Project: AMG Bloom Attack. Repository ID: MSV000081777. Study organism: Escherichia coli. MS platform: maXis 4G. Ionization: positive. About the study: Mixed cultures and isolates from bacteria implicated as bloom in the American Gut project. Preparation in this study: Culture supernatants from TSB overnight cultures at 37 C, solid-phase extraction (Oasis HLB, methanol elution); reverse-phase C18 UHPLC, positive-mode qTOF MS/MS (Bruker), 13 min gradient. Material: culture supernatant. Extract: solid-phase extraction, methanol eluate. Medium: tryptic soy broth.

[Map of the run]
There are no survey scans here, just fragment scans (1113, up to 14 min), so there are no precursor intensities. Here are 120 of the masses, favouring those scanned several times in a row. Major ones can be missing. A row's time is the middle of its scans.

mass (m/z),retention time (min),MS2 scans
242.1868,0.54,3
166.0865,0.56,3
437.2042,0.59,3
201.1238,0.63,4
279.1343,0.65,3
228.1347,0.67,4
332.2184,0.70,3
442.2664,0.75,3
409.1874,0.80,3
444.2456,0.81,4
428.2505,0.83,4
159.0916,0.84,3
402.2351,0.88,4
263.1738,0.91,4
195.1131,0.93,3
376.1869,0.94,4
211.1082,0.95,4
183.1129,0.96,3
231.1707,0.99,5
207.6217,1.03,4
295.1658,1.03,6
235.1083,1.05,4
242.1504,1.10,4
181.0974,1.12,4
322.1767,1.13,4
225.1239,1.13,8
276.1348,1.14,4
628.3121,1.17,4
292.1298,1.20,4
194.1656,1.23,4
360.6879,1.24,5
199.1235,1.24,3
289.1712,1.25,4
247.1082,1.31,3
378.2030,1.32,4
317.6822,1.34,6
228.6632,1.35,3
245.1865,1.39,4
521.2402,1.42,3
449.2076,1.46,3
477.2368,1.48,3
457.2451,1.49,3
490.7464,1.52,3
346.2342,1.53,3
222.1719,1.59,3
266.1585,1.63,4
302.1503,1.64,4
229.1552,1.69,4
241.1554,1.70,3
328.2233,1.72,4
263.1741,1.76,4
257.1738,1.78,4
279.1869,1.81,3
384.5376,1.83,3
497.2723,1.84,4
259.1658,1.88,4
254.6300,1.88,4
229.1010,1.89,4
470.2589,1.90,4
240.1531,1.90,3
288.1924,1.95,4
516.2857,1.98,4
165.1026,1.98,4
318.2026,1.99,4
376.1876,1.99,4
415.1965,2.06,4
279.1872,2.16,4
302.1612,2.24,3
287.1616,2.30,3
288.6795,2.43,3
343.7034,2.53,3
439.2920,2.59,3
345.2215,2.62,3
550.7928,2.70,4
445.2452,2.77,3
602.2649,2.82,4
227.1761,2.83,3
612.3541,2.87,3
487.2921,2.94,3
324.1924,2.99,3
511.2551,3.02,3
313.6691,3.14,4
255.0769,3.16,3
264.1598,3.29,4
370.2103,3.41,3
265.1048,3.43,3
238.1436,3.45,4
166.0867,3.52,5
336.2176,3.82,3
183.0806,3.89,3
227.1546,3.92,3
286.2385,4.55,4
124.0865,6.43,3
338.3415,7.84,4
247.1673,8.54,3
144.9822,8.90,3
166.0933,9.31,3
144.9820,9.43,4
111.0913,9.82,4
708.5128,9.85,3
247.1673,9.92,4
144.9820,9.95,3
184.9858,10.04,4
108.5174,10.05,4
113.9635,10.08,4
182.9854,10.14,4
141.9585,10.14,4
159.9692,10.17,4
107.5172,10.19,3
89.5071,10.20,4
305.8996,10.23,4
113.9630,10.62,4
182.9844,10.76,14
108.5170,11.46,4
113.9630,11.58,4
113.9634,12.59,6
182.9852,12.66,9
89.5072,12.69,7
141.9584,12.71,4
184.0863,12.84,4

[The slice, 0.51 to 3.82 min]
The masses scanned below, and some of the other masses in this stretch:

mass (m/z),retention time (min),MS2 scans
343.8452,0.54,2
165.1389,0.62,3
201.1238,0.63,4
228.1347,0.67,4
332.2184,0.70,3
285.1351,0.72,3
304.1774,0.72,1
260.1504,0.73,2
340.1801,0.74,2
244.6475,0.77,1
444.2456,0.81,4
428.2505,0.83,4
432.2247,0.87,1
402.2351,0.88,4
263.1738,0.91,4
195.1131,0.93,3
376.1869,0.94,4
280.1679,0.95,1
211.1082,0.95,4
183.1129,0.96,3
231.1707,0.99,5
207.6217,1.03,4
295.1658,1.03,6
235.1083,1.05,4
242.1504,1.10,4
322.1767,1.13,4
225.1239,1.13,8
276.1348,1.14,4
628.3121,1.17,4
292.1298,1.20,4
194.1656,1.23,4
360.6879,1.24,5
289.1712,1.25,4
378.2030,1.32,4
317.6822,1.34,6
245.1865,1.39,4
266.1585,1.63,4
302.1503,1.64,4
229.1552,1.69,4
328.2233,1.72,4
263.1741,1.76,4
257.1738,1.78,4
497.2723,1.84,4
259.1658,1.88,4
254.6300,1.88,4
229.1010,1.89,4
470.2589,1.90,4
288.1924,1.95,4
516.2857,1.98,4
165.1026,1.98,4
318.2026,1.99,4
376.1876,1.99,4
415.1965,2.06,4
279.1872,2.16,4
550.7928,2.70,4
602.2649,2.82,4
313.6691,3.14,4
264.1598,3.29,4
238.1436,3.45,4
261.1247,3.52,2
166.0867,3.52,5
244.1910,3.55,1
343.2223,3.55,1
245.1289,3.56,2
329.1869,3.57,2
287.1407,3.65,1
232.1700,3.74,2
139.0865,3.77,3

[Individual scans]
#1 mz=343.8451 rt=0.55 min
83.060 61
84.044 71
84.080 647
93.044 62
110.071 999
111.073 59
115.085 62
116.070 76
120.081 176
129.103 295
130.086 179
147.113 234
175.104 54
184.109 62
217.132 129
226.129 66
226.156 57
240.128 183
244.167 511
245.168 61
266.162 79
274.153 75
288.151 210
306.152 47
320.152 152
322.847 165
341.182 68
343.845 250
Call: Small ions: 116.070 C5H10NO2+, 115.085 C5H11N2O+, 84.080 C5H10N+. No confident formula. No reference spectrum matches.

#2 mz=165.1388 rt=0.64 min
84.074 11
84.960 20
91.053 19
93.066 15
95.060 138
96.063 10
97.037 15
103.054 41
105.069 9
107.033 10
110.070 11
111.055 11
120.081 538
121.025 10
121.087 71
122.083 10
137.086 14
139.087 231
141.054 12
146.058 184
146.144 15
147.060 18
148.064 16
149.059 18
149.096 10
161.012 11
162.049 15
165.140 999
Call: Neutral losses: C2H7N to 120.081. Ion C10H17N2+, likely [M+H]+ of C10H16N2; structure open. (p = 0.83)

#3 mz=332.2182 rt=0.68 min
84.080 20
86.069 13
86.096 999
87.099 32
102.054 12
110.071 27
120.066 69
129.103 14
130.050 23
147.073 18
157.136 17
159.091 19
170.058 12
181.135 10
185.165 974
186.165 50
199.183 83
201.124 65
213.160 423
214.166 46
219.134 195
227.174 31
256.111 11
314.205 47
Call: [M+H]+ of C15H29N3O5; a weak lead is Leu-Val-Thr, CC(C)CC(N)C(=O)NC(C(=O)NC(C(=O)O)C(C)O)C(C)C or something close to it. (p = 0.50).
Candidates for C15H29N3O5 [M+H]+, with the chance of each:
- Leu-Val-Thr, CC(C)CC(N)C(=O)NC(C(=O)NC(C(=O)O)C(C)O)C(C)C, p=0.09
- Val-Leu-Thr, CC(C)CC(NC(=O)C(N)C(C)C)C(=O)NC(C(=O)O)C(C)O, p=0.05
- Ile-Val-Thr, CCC(C)C(N)C(=O)NC(C(=O)NC(C(=O)O)C(C)O)C(C)C, p=0.04
- other, p=0.82

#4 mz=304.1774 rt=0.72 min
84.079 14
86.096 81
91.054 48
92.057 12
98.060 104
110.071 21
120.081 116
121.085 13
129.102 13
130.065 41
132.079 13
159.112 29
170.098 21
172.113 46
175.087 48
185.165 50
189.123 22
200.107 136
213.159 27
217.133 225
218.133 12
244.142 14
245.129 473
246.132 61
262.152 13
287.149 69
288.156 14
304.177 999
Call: Neutral losses: NH3 to 287.149. Fragments: 245.129 C14H17N2O2+, 217.133 C13H17N2O+, 200.107 C13H14NO+, 120.081 C8H10N+, 98.060 C5H8NO+, 86.096 C5H12N+. Likely N=C(N)NCCCC1NC(=O)C(Cc2ccccc2)NC1=O or a close isomer (C15H21N5O2, [M+H]+). (p = 0.73) Likely class: Carboxylic acids and derivatives.

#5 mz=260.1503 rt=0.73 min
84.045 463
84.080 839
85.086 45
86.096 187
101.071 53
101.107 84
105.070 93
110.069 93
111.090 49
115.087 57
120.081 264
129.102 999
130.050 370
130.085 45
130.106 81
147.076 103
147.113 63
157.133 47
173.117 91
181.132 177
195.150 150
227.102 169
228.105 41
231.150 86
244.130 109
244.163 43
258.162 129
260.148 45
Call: Best ion formula, uncertain: C13H18N5O+. This spectrum alone may not be enough to confirm it. (p = 0.74).
Candidates for C13H17N5O [M+H]+, with the chance of each:
- 1,N6-Hydroxy-epoxyoctenal-adenine, CCCCCC(O)c1cnc2c3[nH]cnc3ncn12, p=0.44
- other, p=0.56

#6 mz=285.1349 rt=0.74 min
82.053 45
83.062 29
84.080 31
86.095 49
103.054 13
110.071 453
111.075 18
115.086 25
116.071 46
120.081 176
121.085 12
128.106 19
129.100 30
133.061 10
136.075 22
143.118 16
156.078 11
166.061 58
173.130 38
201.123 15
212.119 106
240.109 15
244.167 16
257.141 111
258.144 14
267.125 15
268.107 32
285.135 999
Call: Neutral losses: CO to 257.141. [M+H]+ of C15H16N4O2; a weak lead is CYCLO(-HIS-PHE), O=C1NC(Cc2cnc[nH]2)C(=O)NC1Cc1ccccc1 or something close to it. (p = 0.68) Likely class: Carboxylic acids and derivatives.

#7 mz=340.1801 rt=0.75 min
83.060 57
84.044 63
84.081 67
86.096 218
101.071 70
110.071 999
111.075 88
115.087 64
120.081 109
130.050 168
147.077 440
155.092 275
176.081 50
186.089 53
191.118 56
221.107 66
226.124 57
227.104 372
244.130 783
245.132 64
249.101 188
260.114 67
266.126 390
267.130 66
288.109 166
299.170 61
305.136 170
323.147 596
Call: Small ions: 120.081 C8H10N+, 115.087 C5H11N2O+, 101.071 C4H9N2O+, 86.096 C5H12N+, 84.081 C5H10N+. No confident formula. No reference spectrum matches.

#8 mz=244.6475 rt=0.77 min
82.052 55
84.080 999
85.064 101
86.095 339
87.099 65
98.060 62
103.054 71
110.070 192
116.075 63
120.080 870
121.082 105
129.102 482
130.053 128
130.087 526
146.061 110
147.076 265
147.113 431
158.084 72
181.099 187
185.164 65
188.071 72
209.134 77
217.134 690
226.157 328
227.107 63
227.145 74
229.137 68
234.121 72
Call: No confident formula. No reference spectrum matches.

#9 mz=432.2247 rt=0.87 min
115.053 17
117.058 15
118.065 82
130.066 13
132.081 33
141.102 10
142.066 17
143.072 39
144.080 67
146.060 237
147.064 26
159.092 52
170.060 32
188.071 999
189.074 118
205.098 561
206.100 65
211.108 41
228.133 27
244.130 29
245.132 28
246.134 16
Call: [M+H]+ of C21H29N5O5; a weak lead is CC(C)CC(NC(=O)C(N)CC(N)=O)C(=O)NC(Cc1c[nH]c2ccccc12)C(=O)O or something close to it. (p = 0.52).
Candidates for C21H29N5O5 [M+H]+, with the chance of each:
- CC(C)CC(NC(=O)C(N)CC(N)=O)C(=O)NC(Cc1c[nH]c2ccccc12)C(=O)O, p=0.23
- CCC(C)C(NC(=O)C(N)CC(N)=O)C(=O)NC(Cc1c[nH]c2ccccc12)C(=O)O, p=0.07
- other, p=0.70

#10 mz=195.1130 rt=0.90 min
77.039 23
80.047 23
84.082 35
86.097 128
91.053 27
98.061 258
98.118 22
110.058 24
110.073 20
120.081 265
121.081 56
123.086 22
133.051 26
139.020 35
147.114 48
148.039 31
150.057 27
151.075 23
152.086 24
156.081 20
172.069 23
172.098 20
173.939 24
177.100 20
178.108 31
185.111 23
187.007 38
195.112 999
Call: Neutral losses: C2H5NO2 to 120.081. Best ion formula, uncertain: C10H15N2O2+. (p = 0.89)

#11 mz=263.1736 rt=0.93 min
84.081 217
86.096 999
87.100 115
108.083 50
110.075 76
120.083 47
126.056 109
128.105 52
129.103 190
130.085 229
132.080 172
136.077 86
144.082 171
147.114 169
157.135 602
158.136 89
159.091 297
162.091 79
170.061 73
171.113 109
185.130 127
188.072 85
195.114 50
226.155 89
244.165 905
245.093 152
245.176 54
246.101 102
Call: Best ion formula, uncertain: C15H23N2O2+. A better scan would help confirm this. (p = 0.69)

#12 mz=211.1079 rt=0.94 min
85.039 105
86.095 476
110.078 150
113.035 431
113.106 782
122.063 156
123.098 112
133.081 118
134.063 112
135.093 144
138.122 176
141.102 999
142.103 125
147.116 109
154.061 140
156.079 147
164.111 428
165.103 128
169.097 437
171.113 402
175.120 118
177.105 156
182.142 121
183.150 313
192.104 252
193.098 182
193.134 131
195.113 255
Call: Neutral losses: H2O to 193.098, C2H2O to 169.097, CH2O2 to 165.103. Ion C10H15N2O3+, likely [M+H]+ of C10H14N2O3; structure open. (p = 0.75)

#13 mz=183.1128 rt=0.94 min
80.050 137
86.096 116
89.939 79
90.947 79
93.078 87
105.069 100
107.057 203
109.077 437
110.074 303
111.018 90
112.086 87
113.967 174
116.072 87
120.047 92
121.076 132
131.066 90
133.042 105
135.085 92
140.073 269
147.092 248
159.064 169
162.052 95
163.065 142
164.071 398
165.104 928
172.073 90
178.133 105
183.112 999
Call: Neutral losses: 2 H2O to 147.092. Fragments: 165.104 C9H13N2O+, 147.092 C9H11N2+, 109.077 C6H9N2+, 80.050 C5H6N+. Ion C9H15N2O2+, likely [M+H]+ of C9H14N2O2; structure open. (p = 0.79).
Candidates for C9H14N2O2 [M+H]+, with the chance of each:
- 2-(1-Hydroxy-1-methylpropyl)-3-methoxypyrazine, CCC(C)(O)c1nccnc1OC, p=0.08
- Cc1cc(C(C)(O)CO)ncc1N (in silico), p=0.05
- other, p=0.87

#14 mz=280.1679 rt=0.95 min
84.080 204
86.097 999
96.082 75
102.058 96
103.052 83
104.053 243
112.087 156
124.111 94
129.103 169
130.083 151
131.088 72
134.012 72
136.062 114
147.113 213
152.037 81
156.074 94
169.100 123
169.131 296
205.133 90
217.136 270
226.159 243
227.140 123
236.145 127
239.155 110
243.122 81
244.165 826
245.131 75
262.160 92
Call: Small ions: 96.082 C6H10N+, 86.097 C5H12N+, 84.080 C5H10N+. No confident formula. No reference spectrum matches.

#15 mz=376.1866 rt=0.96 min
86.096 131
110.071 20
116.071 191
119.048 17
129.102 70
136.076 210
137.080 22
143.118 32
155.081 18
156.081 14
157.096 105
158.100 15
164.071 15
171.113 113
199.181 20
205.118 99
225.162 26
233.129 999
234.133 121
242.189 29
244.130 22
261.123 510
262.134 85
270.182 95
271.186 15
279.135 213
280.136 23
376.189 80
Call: Assigned ions: 279.135 C14H19N2O4+, 261.123 C14H17N2O3+, 233.129 C13H17N2O2+. Likely Pro-Tyr-Pro, O=C(NC(Cc1ccc(O)cc1)C(=O)N1CCCC1C(=O)O)C1CCCN1 or a close isomer (C19H25N3O5, [M+H]+). (p = 0.71)

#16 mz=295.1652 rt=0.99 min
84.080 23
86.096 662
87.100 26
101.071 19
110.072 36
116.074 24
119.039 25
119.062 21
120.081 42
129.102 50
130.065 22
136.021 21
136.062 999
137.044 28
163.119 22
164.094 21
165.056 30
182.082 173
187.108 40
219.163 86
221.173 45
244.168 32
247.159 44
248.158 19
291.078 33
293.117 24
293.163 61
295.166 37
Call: Fragment formulas: 182.082 C9H12NO3+, 136.062 C4H10NO4+, 129.102 C6H13N2O+, 86.096 C5H12N+. Likely H-Leu-Tyr-OH, CC(C)CC(N)C(=O)NC(Cc1ccc(O)cc1)C(=O)O or a close isomer (C15H22N2O4, [M+H]+). (p = 0.77).
Candidates for C15H22N2O4 [M+H]+, with the chance of each:
- H-Leu-Tyr-OH, CC(C)CC(N)C(=O)NC(Cc1ccc(O)cc1)C(=O)O, p=0.25
- Ile-Tyr, CCC(C)C(N)C(=O)NC(Cc1ccc(O)cc1)C(=O)O, p=0.13
- other, p=0.62

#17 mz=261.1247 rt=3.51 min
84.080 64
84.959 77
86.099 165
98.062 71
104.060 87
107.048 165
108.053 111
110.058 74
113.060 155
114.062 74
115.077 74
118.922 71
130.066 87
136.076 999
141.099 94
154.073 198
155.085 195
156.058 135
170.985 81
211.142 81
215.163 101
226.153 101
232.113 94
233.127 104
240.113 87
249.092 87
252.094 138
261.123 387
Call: [M+H]+ of C14H16N2O3; a weak lead is cyclo(tyrosyl-prolyl), O=C1NC(Cc2ccc(O)cc2)C(=O)N2CCCC12 or something close to it. (p = 0.55). Likely class: Carboxylic acids and derivatives.
Candidates for C14H16N2O3 [M+H]+, with the chance of each:
- cyclo(tyrosyl-prolyl), O=C1NC(Cc2ccc(O)cc2)C(=O)N2CCCC12, p=0.34
- other, p=0.66

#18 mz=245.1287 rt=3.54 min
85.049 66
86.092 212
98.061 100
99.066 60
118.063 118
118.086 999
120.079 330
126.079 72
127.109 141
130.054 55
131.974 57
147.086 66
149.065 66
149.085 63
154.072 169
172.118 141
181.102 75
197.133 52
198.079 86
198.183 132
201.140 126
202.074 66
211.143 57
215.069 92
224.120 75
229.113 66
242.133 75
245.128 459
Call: Neutral losses: CO2 to 201.140. Fragment formulas: 201.140 C13H17N2+, 118.086 C5H12NO2+. [M+H]+ of C14H16N2O2; a weak lead is cyclo(L-Phe-D-Pro), O=C1NC(Cc2ccccc2)C(=O)N2CCCC12 or something close to it. (p = 0.55).
Candidates for C14H16N2O2 [M+H]+, with the chance of each:
- cyclo(L-Phe-D-Pro), O=C1NC(Cc2ccccc2)C(=O)N2CCCC12, p=0.34
- other, p=0.66

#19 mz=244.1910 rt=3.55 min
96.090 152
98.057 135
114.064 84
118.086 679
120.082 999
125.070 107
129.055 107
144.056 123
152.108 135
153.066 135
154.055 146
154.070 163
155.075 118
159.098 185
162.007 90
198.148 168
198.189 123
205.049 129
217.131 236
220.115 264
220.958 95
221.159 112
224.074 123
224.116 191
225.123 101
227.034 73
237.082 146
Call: Neutral losses: C2H6O to 198.148. Best ion formula, uncertain: C13H26NO3+. Much of the strong signal is not assigned to this ion.

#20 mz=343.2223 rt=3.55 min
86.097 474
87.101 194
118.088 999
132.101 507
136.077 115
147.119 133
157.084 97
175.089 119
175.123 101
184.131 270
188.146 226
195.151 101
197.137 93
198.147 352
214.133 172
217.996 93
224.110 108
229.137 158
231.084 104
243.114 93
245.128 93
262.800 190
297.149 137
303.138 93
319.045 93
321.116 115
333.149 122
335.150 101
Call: Peaks explained: 132.101 C6H14NO2+, 118.088 C5H12NO2+. Best ion formula, uncertain: C17H31N2O5+. (p = 0.67)

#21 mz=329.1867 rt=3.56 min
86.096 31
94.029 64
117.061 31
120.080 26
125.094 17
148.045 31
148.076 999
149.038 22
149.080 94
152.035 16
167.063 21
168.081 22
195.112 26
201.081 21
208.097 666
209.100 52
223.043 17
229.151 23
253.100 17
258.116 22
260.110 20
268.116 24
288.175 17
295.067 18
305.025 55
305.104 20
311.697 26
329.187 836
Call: Assigned ions: 208.097 C11H14NO3+, 148.076 C9H10NO+, 94.029 C5H4NO+. Best ion formula, uncertain: C19H25N2O3+. (p = 0.67)

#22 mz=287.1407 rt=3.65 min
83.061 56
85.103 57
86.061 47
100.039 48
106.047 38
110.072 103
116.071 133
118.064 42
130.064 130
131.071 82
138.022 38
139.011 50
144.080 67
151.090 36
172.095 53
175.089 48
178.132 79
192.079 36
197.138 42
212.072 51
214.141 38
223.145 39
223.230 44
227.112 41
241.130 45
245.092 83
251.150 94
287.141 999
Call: Neutral losses: C3H6 to 245.092. Ion C16H19N2O3+, likely [M+H]+ of C16H18N2O3; structure open. A better scan would help confirm this. (p = 0.72).
Candidates for C16H18N2O3 [M+H]+, with the chance of each:
- 1-[3-(1H-indol-3-yl)propanoyl]pyrrolidine-2-carboxylic acid, O=C(O)C1CCCN1C(=O)CCc1c[nH]c2ccccc12, p=0.22
- C=CC1C2C=C(C(=O)O)CC1(NC)c1ccc(=O)[nH]c1C2, p=0.05
- other, p=0.73

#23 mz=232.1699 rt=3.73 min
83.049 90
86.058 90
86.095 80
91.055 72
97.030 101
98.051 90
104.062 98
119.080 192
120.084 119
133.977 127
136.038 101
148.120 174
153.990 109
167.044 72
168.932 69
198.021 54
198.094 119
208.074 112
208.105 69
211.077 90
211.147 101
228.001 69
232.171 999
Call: Best ion formula, uncertain: C15H22NO+. A better scan would help confirm this. Much of the strong signal is not assigned to this ion.

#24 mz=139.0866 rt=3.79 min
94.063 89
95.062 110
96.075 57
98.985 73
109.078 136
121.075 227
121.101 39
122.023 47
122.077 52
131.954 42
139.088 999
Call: Neutral losses: H2O to 121.075. Peaks explained: 121.075 C7H9N2+, 95.062 C5H7N2+. Ion C7H11N2O+, likely [M+H]+ of C7H10N2O; structure open.

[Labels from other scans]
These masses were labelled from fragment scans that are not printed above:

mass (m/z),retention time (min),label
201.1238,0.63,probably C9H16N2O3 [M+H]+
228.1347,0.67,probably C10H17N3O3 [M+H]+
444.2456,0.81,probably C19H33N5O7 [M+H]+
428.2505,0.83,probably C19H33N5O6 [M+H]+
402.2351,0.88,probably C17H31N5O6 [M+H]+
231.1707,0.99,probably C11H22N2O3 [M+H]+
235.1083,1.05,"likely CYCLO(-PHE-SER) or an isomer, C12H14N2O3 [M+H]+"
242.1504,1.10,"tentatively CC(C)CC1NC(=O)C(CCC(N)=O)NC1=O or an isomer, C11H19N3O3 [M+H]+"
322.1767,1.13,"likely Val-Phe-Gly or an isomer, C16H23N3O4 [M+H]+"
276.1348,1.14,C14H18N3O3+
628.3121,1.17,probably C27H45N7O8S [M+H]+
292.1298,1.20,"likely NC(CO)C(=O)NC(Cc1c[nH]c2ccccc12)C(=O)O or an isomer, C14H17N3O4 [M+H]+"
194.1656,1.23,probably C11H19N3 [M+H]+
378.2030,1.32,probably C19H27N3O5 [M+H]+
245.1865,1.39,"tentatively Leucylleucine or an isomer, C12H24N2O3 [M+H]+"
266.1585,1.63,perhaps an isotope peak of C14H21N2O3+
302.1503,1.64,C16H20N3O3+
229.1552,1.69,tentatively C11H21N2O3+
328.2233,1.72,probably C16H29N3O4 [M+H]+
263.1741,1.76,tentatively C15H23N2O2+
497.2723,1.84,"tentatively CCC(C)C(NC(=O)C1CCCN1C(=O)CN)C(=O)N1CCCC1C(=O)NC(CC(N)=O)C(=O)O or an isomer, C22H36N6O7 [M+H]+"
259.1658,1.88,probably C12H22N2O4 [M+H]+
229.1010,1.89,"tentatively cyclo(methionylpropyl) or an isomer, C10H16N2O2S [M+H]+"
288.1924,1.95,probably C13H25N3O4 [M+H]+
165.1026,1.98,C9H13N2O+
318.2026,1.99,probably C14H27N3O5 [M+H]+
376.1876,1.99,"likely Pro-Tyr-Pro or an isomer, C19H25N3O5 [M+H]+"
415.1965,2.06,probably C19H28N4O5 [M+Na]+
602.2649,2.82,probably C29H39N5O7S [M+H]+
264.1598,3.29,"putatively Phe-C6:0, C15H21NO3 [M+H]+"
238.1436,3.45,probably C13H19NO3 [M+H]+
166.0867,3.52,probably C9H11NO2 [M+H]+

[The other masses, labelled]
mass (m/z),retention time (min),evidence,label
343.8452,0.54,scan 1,no label
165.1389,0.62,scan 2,probably C10H16N2 [M+H]+
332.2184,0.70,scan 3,"tentatively Leu-Val-Thr or an isomer, C15H29N3O5 [M+H]+"
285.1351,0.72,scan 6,"tentatively CYCLO(-HIS-PHE) or an isomer, C15H16N4O2 [M+H]+"
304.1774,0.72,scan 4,"likely N=C(N)NCCCC1NC(=O)C(Cc2ccccc2)NC1=O or an isomer, C15H21N5O2 [M+H]+"
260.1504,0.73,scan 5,tentatively C13H18N5O+
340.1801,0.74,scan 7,no label
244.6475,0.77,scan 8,no label
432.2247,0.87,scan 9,"tentatively CC(C)CC(NC(=O)C(N)CC(N)=O)C(=O)NC(Cc1c[nH]c2ccccc12)C(=O)O or an isomer, C21H29N5O5 [M+H]+"
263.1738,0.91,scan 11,tentatively C15H23N2O2+
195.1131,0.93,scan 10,tentatively C10H15N2O2+
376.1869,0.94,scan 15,"likely Pro-Tyr-Pro or an isomer, C19H25N3O5 [M+H]+"
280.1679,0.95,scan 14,no label
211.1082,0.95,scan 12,probably C10H14N2O3 [M+H]+
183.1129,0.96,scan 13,probably C9H14N2O2 [M+H]+
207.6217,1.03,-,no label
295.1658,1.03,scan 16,"likely H-Leu-Tyr-OH or an isomer, C15H22N2O4 [M+H]+"
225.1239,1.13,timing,probably [M+H-NH3]+ of the molecule that gives 242.1504 (tentatively CC(C)CC1NC(=O)C(CCC(N)=O)NC1=O or an isomer)
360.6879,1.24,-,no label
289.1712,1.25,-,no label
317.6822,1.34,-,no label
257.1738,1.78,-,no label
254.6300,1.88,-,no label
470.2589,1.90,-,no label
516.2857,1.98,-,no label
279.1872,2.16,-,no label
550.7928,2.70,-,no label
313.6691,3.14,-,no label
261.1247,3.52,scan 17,"tentatively cyclo(tyrosyl-prolyl) or an isomer, C14H16N2O3 [M+H]+"
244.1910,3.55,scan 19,tentatively C13H26NO3+ (the spectrum may be mixed)
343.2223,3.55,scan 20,tentatively C17H31N2O5+
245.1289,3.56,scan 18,"tentatively cyclo(L-Phe-D-Pro) or an isomer, C14H16N2O2 [M+H]+"
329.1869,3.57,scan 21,tentatively C19H25N2O3+
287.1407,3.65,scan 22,probably C16H18N2O3 [M+H]+
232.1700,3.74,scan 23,tentatively C15H22NO+ (the spectrum may be mixed)
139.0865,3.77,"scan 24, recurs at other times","probably C7H10N2O [M+H]+ (perhaps background, or a peak's tail)"

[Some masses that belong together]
- At 1.10 min, 2 masses probably come from one molecule, tentatively CC(C)CC1NC(=O)C(CCC(N)=O)NC1=O or an isomer (C11H19N3O3): 242.1504 [M+H]+ and 225.1239 [M+H-NH3]+.